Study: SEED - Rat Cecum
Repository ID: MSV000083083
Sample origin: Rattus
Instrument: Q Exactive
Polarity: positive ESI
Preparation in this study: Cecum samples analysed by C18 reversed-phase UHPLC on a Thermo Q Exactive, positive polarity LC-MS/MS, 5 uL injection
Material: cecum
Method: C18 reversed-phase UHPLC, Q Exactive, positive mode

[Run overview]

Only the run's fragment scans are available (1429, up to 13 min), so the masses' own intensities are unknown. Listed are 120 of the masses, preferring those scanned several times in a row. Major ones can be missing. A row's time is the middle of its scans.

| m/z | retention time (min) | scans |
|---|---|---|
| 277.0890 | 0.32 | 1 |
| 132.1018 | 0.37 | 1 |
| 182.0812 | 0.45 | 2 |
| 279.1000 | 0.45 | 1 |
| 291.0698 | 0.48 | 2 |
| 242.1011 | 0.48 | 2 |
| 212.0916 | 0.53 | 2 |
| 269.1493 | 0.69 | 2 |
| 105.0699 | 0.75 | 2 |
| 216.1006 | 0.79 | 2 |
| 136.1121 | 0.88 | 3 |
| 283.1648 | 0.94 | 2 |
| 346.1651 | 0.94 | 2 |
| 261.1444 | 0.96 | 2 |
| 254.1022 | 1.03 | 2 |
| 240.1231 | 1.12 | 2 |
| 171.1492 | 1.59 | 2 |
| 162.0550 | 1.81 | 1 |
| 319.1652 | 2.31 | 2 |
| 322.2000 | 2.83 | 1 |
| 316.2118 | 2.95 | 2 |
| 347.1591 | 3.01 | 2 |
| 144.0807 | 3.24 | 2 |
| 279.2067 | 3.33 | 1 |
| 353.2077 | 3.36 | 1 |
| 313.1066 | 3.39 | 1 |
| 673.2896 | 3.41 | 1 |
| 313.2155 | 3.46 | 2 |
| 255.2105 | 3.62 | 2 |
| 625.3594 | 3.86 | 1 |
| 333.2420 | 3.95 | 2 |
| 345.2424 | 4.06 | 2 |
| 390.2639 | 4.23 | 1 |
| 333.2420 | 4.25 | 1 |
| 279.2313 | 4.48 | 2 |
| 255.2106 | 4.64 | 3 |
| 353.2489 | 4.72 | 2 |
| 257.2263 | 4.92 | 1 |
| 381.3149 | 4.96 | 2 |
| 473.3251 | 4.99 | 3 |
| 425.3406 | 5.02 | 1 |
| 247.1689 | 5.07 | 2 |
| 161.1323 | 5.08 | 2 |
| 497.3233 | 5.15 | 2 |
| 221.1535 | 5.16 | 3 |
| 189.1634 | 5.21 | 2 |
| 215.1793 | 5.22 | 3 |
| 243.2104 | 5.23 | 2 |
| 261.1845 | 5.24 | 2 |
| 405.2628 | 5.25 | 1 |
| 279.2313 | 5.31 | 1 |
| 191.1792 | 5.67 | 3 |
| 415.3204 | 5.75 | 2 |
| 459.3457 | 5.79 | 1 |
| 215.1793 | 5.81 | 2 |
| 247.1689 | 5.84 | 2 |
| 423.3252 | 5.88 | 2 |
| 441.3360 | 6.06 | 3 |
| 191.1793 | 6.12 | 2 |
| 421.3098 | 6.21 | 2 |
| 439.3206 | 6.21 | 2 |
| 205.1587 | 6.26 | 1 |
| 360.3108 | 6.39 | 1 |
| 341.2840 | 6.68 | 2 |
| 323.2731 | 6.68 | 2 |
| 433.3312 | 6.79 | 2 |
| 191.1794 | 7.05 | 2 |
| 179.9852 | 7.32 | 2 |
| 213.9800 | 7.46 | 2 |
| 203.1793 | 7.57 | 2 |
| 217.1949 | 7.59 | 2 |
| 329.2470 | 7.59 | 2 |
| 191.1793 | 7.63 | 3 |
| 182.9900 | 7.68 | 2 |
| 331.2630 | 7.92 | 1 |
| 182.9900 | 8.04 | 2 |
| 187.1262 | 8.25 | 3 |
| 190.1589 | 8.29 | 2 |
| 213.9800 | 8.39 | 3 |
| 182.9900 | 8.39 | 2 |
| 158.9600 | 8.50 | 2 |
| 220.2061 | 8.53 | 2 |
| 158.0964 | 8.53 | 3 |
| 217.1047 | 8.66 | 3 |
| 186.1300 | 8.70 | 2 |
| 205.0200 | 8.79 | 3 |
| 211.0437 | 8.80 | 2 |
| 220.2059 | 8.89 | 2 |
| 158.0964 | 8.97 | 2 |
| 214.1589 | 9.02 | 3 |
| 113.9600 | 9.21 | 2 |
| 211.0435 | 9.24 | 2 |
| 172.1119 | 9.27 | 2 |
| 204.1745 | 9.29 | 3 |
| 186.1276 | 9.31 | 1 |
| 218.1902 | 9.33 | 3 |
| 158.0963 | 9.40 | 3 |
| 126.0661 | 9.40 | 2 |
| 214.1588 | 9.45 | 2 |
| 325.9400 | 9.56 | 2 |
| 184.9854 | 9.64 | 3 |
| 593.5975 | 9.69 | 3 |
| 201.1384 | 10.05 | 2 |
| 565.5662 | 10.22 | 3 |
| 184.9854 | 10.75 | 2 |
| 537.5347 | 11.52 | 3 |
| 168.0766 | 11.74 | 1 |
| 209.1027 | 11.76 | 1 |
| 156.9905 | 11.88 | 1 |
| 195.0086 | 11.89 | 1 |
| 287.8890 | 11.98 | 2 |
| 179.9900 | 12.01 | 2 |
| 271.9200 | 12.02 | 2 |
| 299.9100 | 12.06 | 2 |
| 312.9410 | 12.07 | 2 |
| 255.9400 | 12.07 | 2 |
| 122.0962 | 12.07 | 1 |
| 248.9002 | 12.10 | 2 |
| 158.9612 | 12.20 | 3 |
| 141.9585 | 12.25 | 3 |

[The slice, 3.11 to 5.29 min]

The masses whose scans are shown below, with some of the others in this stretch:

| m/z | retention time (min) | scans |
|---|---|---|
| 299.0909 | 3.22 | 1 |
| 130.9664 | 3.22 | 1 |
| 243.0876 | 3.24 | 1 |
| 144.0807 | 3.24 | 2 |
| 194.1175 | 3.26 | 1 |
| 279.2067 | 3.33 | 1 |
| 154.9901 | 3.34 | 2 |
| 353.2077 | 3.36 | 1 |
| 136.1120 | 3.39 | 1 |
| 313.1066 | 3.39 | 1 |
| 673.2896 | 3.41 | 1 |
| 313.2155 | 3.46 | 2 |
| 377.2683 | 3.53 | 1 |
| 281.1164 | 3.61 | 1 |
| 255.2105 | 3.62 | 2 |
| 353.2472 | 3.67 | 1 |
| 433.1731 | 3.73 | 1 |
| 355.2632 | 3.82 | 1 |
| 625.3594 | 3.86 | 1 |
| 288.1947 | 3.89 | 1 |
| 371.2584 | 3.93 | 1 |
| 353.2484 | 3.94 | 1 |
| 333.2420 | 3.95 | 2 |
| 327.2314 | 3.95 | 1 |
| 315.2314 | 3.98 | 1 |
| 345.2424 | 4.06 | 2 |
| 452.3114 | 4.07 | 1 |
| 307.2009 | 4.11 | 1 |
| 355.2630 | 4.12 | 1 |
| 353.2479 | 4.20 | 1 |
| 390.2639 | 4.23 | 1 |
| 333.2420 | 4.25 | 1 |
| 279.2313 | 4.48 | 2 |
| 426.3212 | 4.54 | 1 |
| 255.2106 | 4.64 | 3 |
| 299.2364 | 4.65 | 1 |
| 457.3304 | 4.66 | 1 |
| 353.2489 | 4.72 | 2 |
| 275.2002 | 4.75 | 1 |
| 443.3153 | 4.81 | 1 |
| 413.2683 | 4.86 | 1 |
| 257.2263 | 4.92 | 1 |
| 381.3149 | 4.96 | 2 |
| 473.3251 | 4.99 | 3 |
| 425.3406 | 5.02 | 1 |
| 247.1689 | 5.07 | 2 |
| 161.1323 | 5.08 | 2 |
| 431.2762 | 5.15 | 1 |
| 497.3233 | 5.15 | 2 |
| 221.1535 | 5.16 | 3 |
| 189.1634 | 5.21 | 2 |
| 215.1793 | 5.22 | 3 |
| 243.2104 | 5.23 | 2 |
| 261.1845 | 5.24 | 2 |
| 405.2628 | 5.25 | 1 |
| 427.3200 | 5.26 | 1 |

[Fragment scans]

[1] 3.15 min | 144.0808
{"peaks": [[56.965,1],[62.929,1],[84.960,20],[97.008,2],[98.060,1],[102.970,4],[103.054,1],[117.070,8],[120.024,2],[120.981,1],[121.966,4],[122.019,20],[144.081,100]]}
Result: The ion is C10H10N+. This ion alone may not settle the call.

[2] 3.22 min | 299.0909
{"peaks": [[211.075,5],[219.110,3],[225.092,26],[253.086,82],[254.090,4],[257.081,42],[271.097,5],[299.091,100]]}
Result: The ion is C17H15O5+.
Peak formulas, by exact mass:
  m/z 299.091 precursor
  m/z 271.097 C16H15O4+ (CO lost)
  m/z 257.081 C15H13O4+ (C2H2O lost)
  m/z 253.086 C16H13O3+ (CH2O2 lost)
  m/z 225.092 C15H13O2+ (C2H2O3 lost)
  m/z 211.075 C14H11O2+ (C3H4O3 lost)

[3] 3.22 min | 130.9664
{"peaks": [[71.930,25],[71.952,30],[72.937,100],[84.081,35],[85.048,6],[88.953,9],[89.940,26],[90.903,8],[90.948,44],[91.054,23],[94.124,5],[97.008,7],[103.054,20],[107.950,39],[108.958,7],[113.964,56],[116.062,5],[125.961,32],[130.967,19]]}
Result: Reads as inorganic or metal-containing ion.

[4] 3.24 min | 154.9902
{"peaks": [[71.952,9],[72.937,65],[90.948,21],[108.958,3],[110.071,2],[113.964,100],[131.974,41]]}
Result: Reads as inorganic or metal-containing ion.

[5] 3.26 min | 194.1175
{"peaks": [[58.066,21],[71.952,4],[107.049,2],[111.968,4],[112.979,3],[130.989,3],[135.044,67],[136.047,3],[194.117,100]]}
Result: [M]+ of C11H16NO2; best candidate, uncertain: (4-carboxyphenyl)methyl-trimethylazanium, C[N+](C)(C)Cc1ccc(C(=O)O)cc1.
Peak formulas, by exact mass:
  m/z 194.117 precursor
  m/z 135.044 C8H7O2+ (C3H9N lost)
  m/z 58.066 C3H8N+
Ranked candidates for C11H16NO2 [M]+:
  58% (4-carboxyphenyl)methyl-trimethylazanium, C[N+](C)(C)Cc1ccc(C(=O)O)cc1
  6% (3-carboxyphenyl)methyl-trimethylazanium, C[N+](C)(C)Cc1cccc(C(=O)O)c1
  36% not listed

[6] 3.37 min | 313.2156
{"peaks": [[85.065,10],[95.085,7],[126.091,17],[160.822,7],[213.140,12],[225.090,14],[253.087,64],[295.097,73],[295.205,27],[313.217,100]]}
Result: Tentative composition C21H29O2+.

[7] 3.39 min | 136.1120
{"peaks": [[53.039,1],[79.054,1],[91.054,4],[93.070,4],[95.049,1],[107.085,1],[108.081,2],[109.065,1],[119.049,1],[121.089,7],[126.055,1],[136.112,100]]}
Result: The ion is C9H14N+.
Peak formulas, by exact mass:
  m/z 136.112 precursor
  m/z 121.089 C8H11N+•
  m/z 108.081 C7H10N+ (C2H4 lost)
  m/z 107.085 C8H11+ (CH3N lost)
  m/z 93.070 C7H9+ (C2H5N lost)
  m/z 91.054 C7H7+ (C2H7N lost)
  m/z 79.054 C6H7+ (C3H7N lost)
  m/z 53.039 C4H5+ (C5H9N lost)

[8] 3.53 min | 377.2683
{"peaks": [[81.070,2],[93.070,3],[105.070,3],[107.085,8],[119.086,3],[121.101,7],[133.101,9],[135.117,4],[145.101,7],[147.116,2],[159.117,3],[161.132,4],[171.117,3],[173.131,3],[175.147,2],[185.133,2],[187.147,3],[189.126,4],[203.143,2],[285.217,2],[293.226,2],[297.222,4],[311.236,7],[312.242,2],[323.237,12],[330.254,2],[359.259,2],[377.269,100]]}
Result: The ion is C23H37O4+.
Peak formulas, by exact mass:
  m/z 377.269 precursor
  m/z 359.259 C23H35O3+ (H2O lost)
  m/z 330.254 C22H34O2+•
  m/z 323.237 C23H31O+ (3 H2O lost)
  m/z 311.236 C22H31O+
  m/z 297.222 C21H29O+
  m/z 293.226 C22H29+
  m/z 203.143 C14H19O+
  m/z 187.147 C14H19+
  m/z 185.133 C14H17+
  m/z 175.147 C13H19+
  m/z 171.117 C13H15+
  m/z 161.132 C12H17+
  m/z 159.117 C12H15+
  m/z 147.116 C11H15+
  m/z 145.101 C11H13+
  m/z 135.117 C10H15+
  m/z 133.101 C10H13+
  m/z 121.101 C9H13+
  m/z 119.086 C9H11+
  m/z 107.085 C8H11+
  m/z 105.070 C8H9+
  m/z 93.070 C7H9+
  m/z 81.070 C6H9+

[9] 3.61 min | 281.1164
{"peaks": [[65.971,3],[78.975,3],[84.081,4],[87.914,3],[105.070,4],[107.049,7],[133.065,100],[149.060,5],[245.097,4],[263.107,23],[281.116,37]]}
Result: The ion is C18H17O3+. Likely class: Furanoid lignans.
Peak formulas, by exact mass:
  m/z 281.116 precursor
  m/z 263.107 C18H15O2+ (H2O lost)
  m/z 245.097 C18H13O+ (2 H2O lost)
  m/z 149.060 C9H9O2+
  m/z 133.065 C9H9O+
  m/z 107.049 C7H7O+

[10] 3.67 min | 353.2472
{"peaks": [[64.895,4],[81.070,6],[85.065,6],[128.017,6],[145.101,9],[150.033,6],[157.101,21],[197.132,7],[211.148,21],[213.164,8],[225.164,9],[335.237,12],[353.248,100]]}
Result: The ion is C24H33O2+. Likely class: Steroids and steroid derivatives.
Peak formulas, by exact mass:
  m/z 353.248 precursor
  m/z 335.237 C24H31O+ (H2O lost)
  m/z 225.164 C17H21+
  m/z 213.164 C16H21+
  m/z 211.148 C16H19+
  m/z 197.132 C15H17+
  m/z 157.101 C12H13+
  m/z 145.101 C11H13+
  m/z 85.065 C5H9O+
  m/z 81.070 C6H9+

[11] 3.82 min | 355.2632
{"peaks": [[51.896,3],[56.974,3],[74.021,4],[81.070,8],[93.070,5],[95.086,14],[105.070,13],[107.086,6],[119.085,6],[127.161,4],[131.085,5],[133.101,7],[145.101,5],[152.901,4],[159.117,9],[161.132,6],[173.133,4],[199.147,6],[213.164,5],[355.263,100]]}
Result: The ion is C24H35O2+. Likely class: Steroids and steroid derivatives.
Peak formulas, by exact mass:
  m/z 355.263 precursor
  m/z 213.164 C16H21+
  m/z 173.133 C13H17+
  m/z 161.132 C12H17+
  m/z 159.117 C12H15+
  m/z 145.101 C11H13+
  m/z 133.101 C10H13+
  m/z 131.085 C10H11+
  m/z 119.085 C9H11+
  m/z 107.086 C8H11+
  m/z 105.070 C8H9+
  m/z 95.086 C7H11+
  m/z 93.070 C7H9+
  m/z 81.070 C6H9+
Ranked candidates for C24H38O4 [M+H-2H2O]+:
  7% Apocholic acid, CC(CCC(=O)O)C1CCC2=C3CCC4CC(O)CCC4(C)C3CC(O)C21C
  4% 3a,7k-chenodeoxy-cholic-acid, CC(CCC(=O)O)C1CCC2C3C(=O)CC4CC(O)CCC4(C)C3CCC12C
  89% not listed

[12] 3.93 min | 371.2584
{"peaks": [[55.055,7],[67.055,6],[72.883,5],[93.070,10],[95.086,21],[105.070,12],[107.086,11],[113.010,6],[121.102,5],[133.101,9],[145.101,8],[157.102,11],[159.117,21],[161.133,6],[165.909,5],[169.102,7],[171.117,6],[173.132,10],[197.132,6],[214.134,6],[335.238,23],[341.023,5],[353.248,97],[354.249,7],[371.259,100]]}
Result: The ion is C24H35O3+. Likely class: Steroids and steroid derivatives.
Peak formulas, by exact mass:
  m/z 371.259 precursor
  m/z 353.248 C24H33O2+ (H2O lost)
  m/z 335.238 C24H31O+ (2 H2O lost)
  m/z 197.132 C15H17+
  m/z 173.132 C13H17+
  m/z 171.117 C13H15+
  m/z 169.102 C13H13+
  m/z 161.133 C12H17+
  m/z 159.117 C12H15+
  m/z 157.102 C12H13+
  m/z 145.101 C11H13+
  m/z 133.101 C10H13+
  m/z 107.086 C8H11+
  m/z 105.070 C8H9+
  m/z 95.086 C7H11+
  m/z 93.070 C7H9+
  m/z 67.055 C5H7+
  m/z 55.055 C4H7+

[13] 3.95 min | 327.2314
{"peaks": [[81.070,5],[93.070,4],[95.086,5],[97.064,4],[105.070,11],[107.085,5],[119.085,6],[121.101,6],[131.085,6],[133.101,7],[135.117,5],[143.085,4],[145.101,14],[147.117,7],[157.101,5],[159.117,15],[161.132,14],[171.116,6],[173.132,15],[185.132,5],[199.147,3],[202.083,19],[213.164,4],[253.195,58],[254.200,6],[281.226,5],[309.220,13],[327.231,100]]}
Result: The ion is C22H31O2+. Likely class: Steroids and steroid derivatives.
Peak formulas, by exact mass:
  m/z 327.231 precursor
  m/z 309.220 C22H29O+ (H2O lost)
  m/z 281.226 C21H29+ (CH2O2 lost)
  m/z 253.195 C19H25+ (C3H6O2 lost)
  m/z 213.164 C16H21+
  m/z 199.147 C15H19+
  m/z 185.132 C14H17+
  m/z 173.132 C13H17+
  m/z 171.116 C13H15+
  m/z 161.132 C12H17+
  m/z 159.117 C12H15+
  m/z 157.101 C12H13+
  m/z 147.117 C11H15+
  m/z 145.101 C11H13+
  m/z 143.085 C11H11+
  m/z 135.117 C10H15+
  m/z 133.101 C10H13+
  m/z 131.085 C10H11+
  m/z 121.101 C9H13+
  m/z 119.085 C9H11+
  m/z 107.085 C8H11+
  m/z 105.070 C8H9+
  m/z 97.064 C6H9O+
  m/z 95.086 C7H11+
  m/z 93.070 C7H9+
  m/z 81.070 C6H9+

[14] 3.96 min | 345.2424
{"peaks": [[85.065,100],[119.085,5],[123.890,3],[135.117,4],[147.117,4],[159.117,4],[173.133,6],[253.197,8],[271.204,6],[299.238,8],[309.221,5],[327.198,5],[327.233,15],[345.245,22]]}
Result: The ion is C22H33O3+.
Peak formulas, by exact mass:
  m/z 345.245 precursor
  m/z 327.233 C22H31O2+ (H2O lost)
  m/z 309.221 C22H29O+ (2 H2O lost)
  m/z 299.238 C21H31O+ (CH2O2 lost)
  m/z 173.133 C13H17+
  m/z 159.117 C12H15+
  m/z 119.085 C9H11+
  m/z 85.065 C5H9O+

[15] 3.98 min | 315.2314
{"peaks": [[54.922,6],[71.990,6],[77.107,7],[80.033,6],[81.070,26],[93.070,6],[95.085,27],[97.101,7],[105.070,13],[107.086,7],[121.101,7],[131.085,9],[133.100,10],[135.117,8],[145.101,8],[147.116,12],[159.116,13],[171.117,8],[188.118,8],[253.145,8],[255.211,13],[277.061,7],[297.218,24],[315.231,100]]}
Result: The ion is C21H31O2+. Likely class: Steroids and steroid derivatives.
Peak formulas, by exact mass:
  m/z 315.231 precursor
  m/z 255.211 C19H27+ (C2H4O2 lost)
  m/z 171.117 C13H15+
  m/z 159.116 C12H15+
  m/z 147.116 C11H15+
  m/z 145.101 C11H13+
  m/z 135.117 C10H15+
  m/z 133.100 C10H13+
  m/z 131.085 C10H11+
  m/z 121.101 C9H13+
  m/z 107.086 C8H11+
  m/z 105.070 C8H9+
  m/z 97.101 C7H13+
  m/z 95.085 C7H11+
  m/z 93.070 C7H9+
  m/z 81.070 C6H9+

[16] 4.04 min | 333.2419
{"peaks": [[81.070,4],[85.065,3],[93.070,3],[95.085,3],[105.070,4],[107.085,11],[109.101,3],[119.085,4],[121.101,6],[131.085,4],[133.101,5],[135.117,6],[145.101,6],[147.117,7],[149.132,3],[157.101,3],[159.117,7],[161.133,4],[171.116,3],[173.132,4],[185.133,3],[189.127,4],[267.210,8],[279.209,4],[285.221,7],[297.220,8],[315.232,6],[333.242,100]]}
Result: Ion C21H33O3+, likely [M+H]+ of C21H32O3; structure open.
Peak formulas, by exact mass:
  m/z 333.242 precursor
  m/z 315.232 C21H31O2+ (H2O lost)
  m/z 297.220 C21H29O+ (2 H2O lost)
  m/z 285.221 C20H29O+ (CH4O2 lost)
  m/z 279.209 C21H27+ (3 H2O lost)
  m/z 267.210 C20H27+
  m/z 189.127 C13H17O+
  m/z 185.133 C14H17+
  m/z 173.132 C13H17+
  m/z 171.116 C13H15+
  m/z 161.133 C12H17+
  m/z 159.117 C12H15+
  m/z 157.101 C12H13+
  m/z 149.132 C11H17+
  m/z 147.117 C11H15+
  m/z 145.101 C11H13+
  m/z 135.117 C10H15+
  m/z 133.101 C10H13+
  m/z 131.085 C10H11+
  m/z 121.101 C9H13+
  m/z 119.085 C9H11+
  m/z 109.101 C8H13+
  m/z 107.085 C8H11+
  m/z 105.070 C8H9+
  m/z 95.085 C7H11+
  m/z 93.070 C7H9+
  m/z 85.065 C5H9O+
  m/z 81.070 C6H9+
Ranked candidates for C21H32O3 [M+H]+:
  14% Alfaxalone, CC(=O)C1CCC2C3CCC4CC(O)CCC4(C)C3C(=O)CC12C
  9% CC12CCC(O)CC1CCC1C2=CCC2(C)C(C(=O)CO)CCC12
  3% CC(=O)C1CC(=O)C2(C)CCC3C(CCC4CC(O)CCC43C)C12
  74% not listed

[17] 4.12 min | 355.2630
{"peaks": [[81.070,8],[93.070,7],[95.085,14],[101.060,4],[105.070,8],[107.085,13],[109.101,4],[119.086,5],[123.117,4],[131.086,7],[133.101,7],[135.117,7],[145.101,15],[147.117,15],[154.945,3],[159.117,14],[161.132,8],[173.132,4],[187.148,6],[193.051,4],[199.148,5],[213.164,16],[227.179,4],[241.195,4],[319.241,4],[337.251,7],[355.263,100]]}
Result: The ion is C24H35O2+. Likely class: Steroids and steroid derivatives.
Peak formulas, by exact mass:
  m/z 355.263 precursor
  m/z 337.251 C24H33O+ (H2O lost)
  m/z 319.241 C24H31+ (2 H2O lost)
  m/z 241.195 C18H25+
  m/z 227.179 C17H23+
  m/z 213.164 C16H21+
  m/z 199.148 C15H19+
  m/z 187.148 C14H19+
  m/z 173.132 C13H17+
  m/z 161.132 C12H17+
  m/z 159.117 C12H15+
  m/z 147.117 C11H15+
  m/z 145.101 C11H13+
  m/z 135.117 C10H15+
  m/z 133.101 C10H13+
  m/z 131.086 C10H11+
  m/z 123.117 C9H15+
  m/z 119.086 C9H11+
  m/z 109.101 C8H13+
  m/z 107.085 C8H11+
  m/z 105.070 C8H9+
  m/z 101.060 C5H9O2+
  m/z 95.085 C7H11+
  m/z 93.070 C7H9+
  m/z 81.070 C6H9+

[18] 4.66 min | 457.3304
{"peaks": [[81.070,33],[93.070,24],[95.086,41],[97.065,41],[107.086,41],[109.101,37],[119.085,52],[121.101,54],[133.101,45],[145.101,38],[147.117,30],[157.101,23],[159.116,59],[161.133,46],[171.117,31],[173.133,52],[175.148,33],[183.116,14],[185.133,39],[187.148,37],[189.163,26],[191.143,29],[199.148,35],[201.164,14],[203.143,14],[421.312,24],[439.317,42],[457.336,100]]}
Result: Level 3: related to the [M+H-H2O]+ ion of 9-acetyl-17-hydroxy-10,14-dimethyl-20-oxahexacyclo[11.9.0.0<2,10>.0<4,9>.0<14, 19>.0<19,21>]docosane, CC(=O)C12CCCCC1CC1C3CC4OC45CC(O)CCC5(C)C3CCC12C, with +C4H8O2 (+88.0524 Da). That gives C29H45O4+. Treat the relationship as a lead only.
Peak formulas, by exact mass:
  m/z 457.336 precursor
  m/z 203.143 C14H19O+
  m/z 201.164 C15H21+
  m/z 199.148 C15H19+
  m/z 191.143 C13H19O+
  m/z 187.148 C14H19+
  m/z 185.133 C14H17+
  m/z 183.116 C14H15+
  m/z 175.148 C13H19+
  m/z 173.133 C13H17+
  m/z 171.117 C13H15+
  m/z 161.133 C12H17+
  m/z 159.116 C12H15+
  m/z 157.101 C12H13+
  m/z 147.117 C11H15+
  m/z 145.101 C11H13+
  m/z 133.101 C10H13+
  m/z 121.101 C9H13+
  m/z 119.085 C9H11+
  m/z 109.101 C8H13+
  m/z 107.086 C8H11+
  m/z 95.086 C7H11+
  m/z 93.070 C7H9+
  m/z 81.070 C6H9+

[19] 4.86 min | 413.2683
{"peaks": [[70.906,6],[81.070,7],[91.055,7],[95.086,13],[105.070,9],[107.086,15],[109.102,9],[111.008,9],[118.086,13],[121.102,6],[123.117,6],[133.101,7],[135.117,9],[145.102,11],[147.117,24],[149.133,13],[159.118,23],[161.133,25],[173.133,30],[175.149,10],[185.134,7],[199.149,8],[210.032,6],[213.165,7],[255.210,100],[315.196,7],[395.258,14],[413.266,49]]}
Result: The ion is C26H37O4+. Likely class: Steroids and steroid derivatives.
Peak formulas, by exact mass:
  m/z 413.266 precursor
  m/z 395.258 C26H35O3+ (H2O lost)
  m/z 315.196 C20H27O3+ (C6H10O lost)
  m/z 255.210 C19H27+
  m/z 199.149 C15H19+
  m/z 173.133 C13H17+
  m/z 161.133 C12H17+
  m/z 159.118 C12H15+
  m/z 149.133 C11H17+
  m/z 147.117 C11H15+
  m/z 145.102 C11H13+
  m/z 135.117 C10H15+
  m/z 133.101 C10H13+
  m/z 123.117 C9H15+
  m/z 121.102 C9H13+
  m/z 111.008 C5H3O3+
  m/z 109.102 C8H13+
  m/z 107.086 C8H11+
  m/z 105.070 C8H9+
  m/z 95.086 C7H11+
  m/z 91.055 C7H7+
  m/z 81.070 C6H9+

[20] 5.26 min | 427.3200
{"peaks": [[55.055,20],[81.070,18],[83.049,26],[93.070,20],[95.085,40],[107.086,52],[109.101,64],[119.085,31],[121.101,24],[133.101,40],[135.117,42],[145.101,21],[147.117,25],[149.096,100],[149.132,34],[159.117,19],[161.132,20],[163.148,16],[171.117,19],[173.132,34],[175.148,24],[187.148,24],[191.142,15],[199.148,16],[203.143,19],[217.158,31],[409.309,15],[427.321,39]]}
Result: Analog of Enoxolone (CC1(C(=O)O)CCC2(C)CCC3(C)C(=C2C1)CC(=O)C1C2(C)CCC(O)C(C)(C)C2CCC13C); mass difference -44.0262, -C2H4O. That gives C28H42O3 ([M+H]+). The link is tentative.
Peak formulas, by exact mass:
  m/z 427.321 precursor
  m/z 409.309 C28H41O2+ (H2O lost)
  m/z 217.158 C15H21O+
  m/z 199.148 C15H19+
  m/z 191.142 C13H19O+
  m/z 187.148 C14H19+
  m/z 175.148 C13H19+
  m/z 173.132 C13H17+
  m/z 171.117 C13H15+
  m/z 163.148 C12H19+
  m/z 161.132 C12H17+
  m/z 159.117 C12H15+
  m/z 149.132 C11H17+
  m/z 149.096 C10H13O+
  m/z 147.117 C11H15+
  m/z 145.101 C11H13+
  m/z 135.117 C10H15+
  m/z 133.101 C10H13+
  m/z 121.101 C9H13+
  m/z 119.085 C9H11+
  m/z 109.101 C8H13+
  m/z 107.086 C8H11+
  m/z 95.085 C7H11+
  m/z 93.070 C7H9+
  m/z 83.049 C5H7O+
  m/z 81.070 C6H9+
  m/z 55.055 C4H7+

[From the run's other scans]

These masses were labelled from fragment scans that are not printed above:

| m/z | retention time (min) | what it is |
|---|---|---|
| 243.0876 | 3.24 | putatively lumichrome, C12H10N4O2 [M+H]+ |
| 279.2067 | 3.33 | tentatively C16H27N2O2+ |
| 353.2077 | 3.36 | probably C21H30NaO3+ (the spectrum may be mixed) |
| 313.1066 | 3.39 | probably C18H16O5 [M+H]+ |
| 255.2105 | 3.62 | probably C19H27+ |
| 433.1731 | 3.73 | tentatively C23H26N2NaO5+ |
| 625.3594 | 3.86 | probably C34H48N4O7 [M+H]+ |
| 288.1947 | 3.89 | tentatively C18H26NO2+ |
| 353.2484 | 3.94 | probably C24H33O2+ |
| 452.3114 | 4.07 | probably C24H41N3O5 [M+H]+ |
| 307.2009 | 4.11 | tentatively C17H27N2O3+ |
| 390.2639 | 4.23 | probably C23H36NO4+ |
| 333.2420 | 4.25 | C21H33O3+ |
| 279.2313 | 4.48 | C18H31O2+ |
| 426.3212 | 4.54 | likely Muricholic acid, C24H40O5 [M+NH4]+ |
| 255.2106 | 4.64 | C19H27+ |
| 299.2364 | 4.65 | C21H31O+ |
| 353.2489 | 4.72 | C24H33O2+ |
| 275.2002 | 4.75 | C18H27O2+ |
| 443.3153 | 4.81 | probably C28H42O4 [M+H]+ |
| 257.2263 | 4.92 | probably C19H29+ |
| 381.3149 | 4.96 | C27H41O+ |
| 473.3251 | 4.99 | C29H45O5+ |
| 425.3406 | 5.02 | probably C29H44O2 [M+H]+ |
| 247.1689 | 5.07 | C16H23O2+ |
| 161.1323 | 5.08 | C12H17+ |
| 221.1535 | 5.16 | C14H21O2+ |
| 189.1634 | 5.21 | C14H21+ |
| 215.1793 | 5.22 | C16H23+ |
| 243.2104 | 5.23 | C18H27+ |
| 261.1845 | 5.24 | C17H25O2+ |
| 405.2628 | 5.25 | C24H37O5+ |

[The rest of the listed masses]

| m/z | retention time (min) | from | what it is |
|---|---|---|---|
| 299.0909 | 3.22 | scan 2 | C17H15O5+ |
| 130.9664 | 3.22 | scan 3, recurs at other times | probably an inorganic or metal-containing ion (perhaps background, or a peak's tail) |
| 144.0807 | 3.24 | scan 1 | probably C10H10N+ |
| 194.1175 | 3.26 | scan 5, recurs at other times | tentatively (4-carboxyphenyl)methyl-trimethylazanium, C11H16NO2 [M]+, usually a lab contaminant (perhaps background, or a peak's tail) |
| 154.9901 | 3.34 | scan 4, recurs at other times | probably an inorganic or metal-containing ion (perhaps background, or a peak's tail) |
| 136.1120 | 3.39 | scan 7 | C9H14N+ |
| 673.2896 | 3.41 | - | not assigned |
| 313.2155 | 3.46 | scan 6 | tentatively C21H29O2+ |
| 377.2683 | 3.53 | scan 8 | C23H37O4+ |
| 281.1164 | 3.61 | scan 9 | C18H17O3+ |
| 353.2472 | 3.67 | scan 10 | C24H33O2+ |
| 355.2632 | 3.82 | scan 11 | C24H35O2+ |
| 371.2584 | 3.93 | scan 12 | C24H35O3+ |
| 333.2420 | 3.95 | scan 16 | probably C21H32O3 [M+H]+ |
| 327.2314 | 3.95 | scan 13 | C22H31O2+ |
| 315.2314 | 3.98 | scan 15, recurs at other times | C21H31O2+ (perhaps background, or a peak's tail) |
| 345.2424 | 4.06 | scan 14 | C22H33O3+ |
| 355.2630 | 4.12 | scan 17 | C24H35O2+ |
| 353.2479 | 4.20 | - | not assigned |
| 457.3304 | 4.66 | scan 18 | C29H45O4+ |
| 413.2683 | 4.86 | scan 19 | C26H37O4+ |
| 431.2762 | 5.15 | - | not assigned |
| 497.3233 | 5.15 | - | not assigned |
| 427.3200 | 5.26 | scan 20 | probably C28H42O3 [M+H]+ |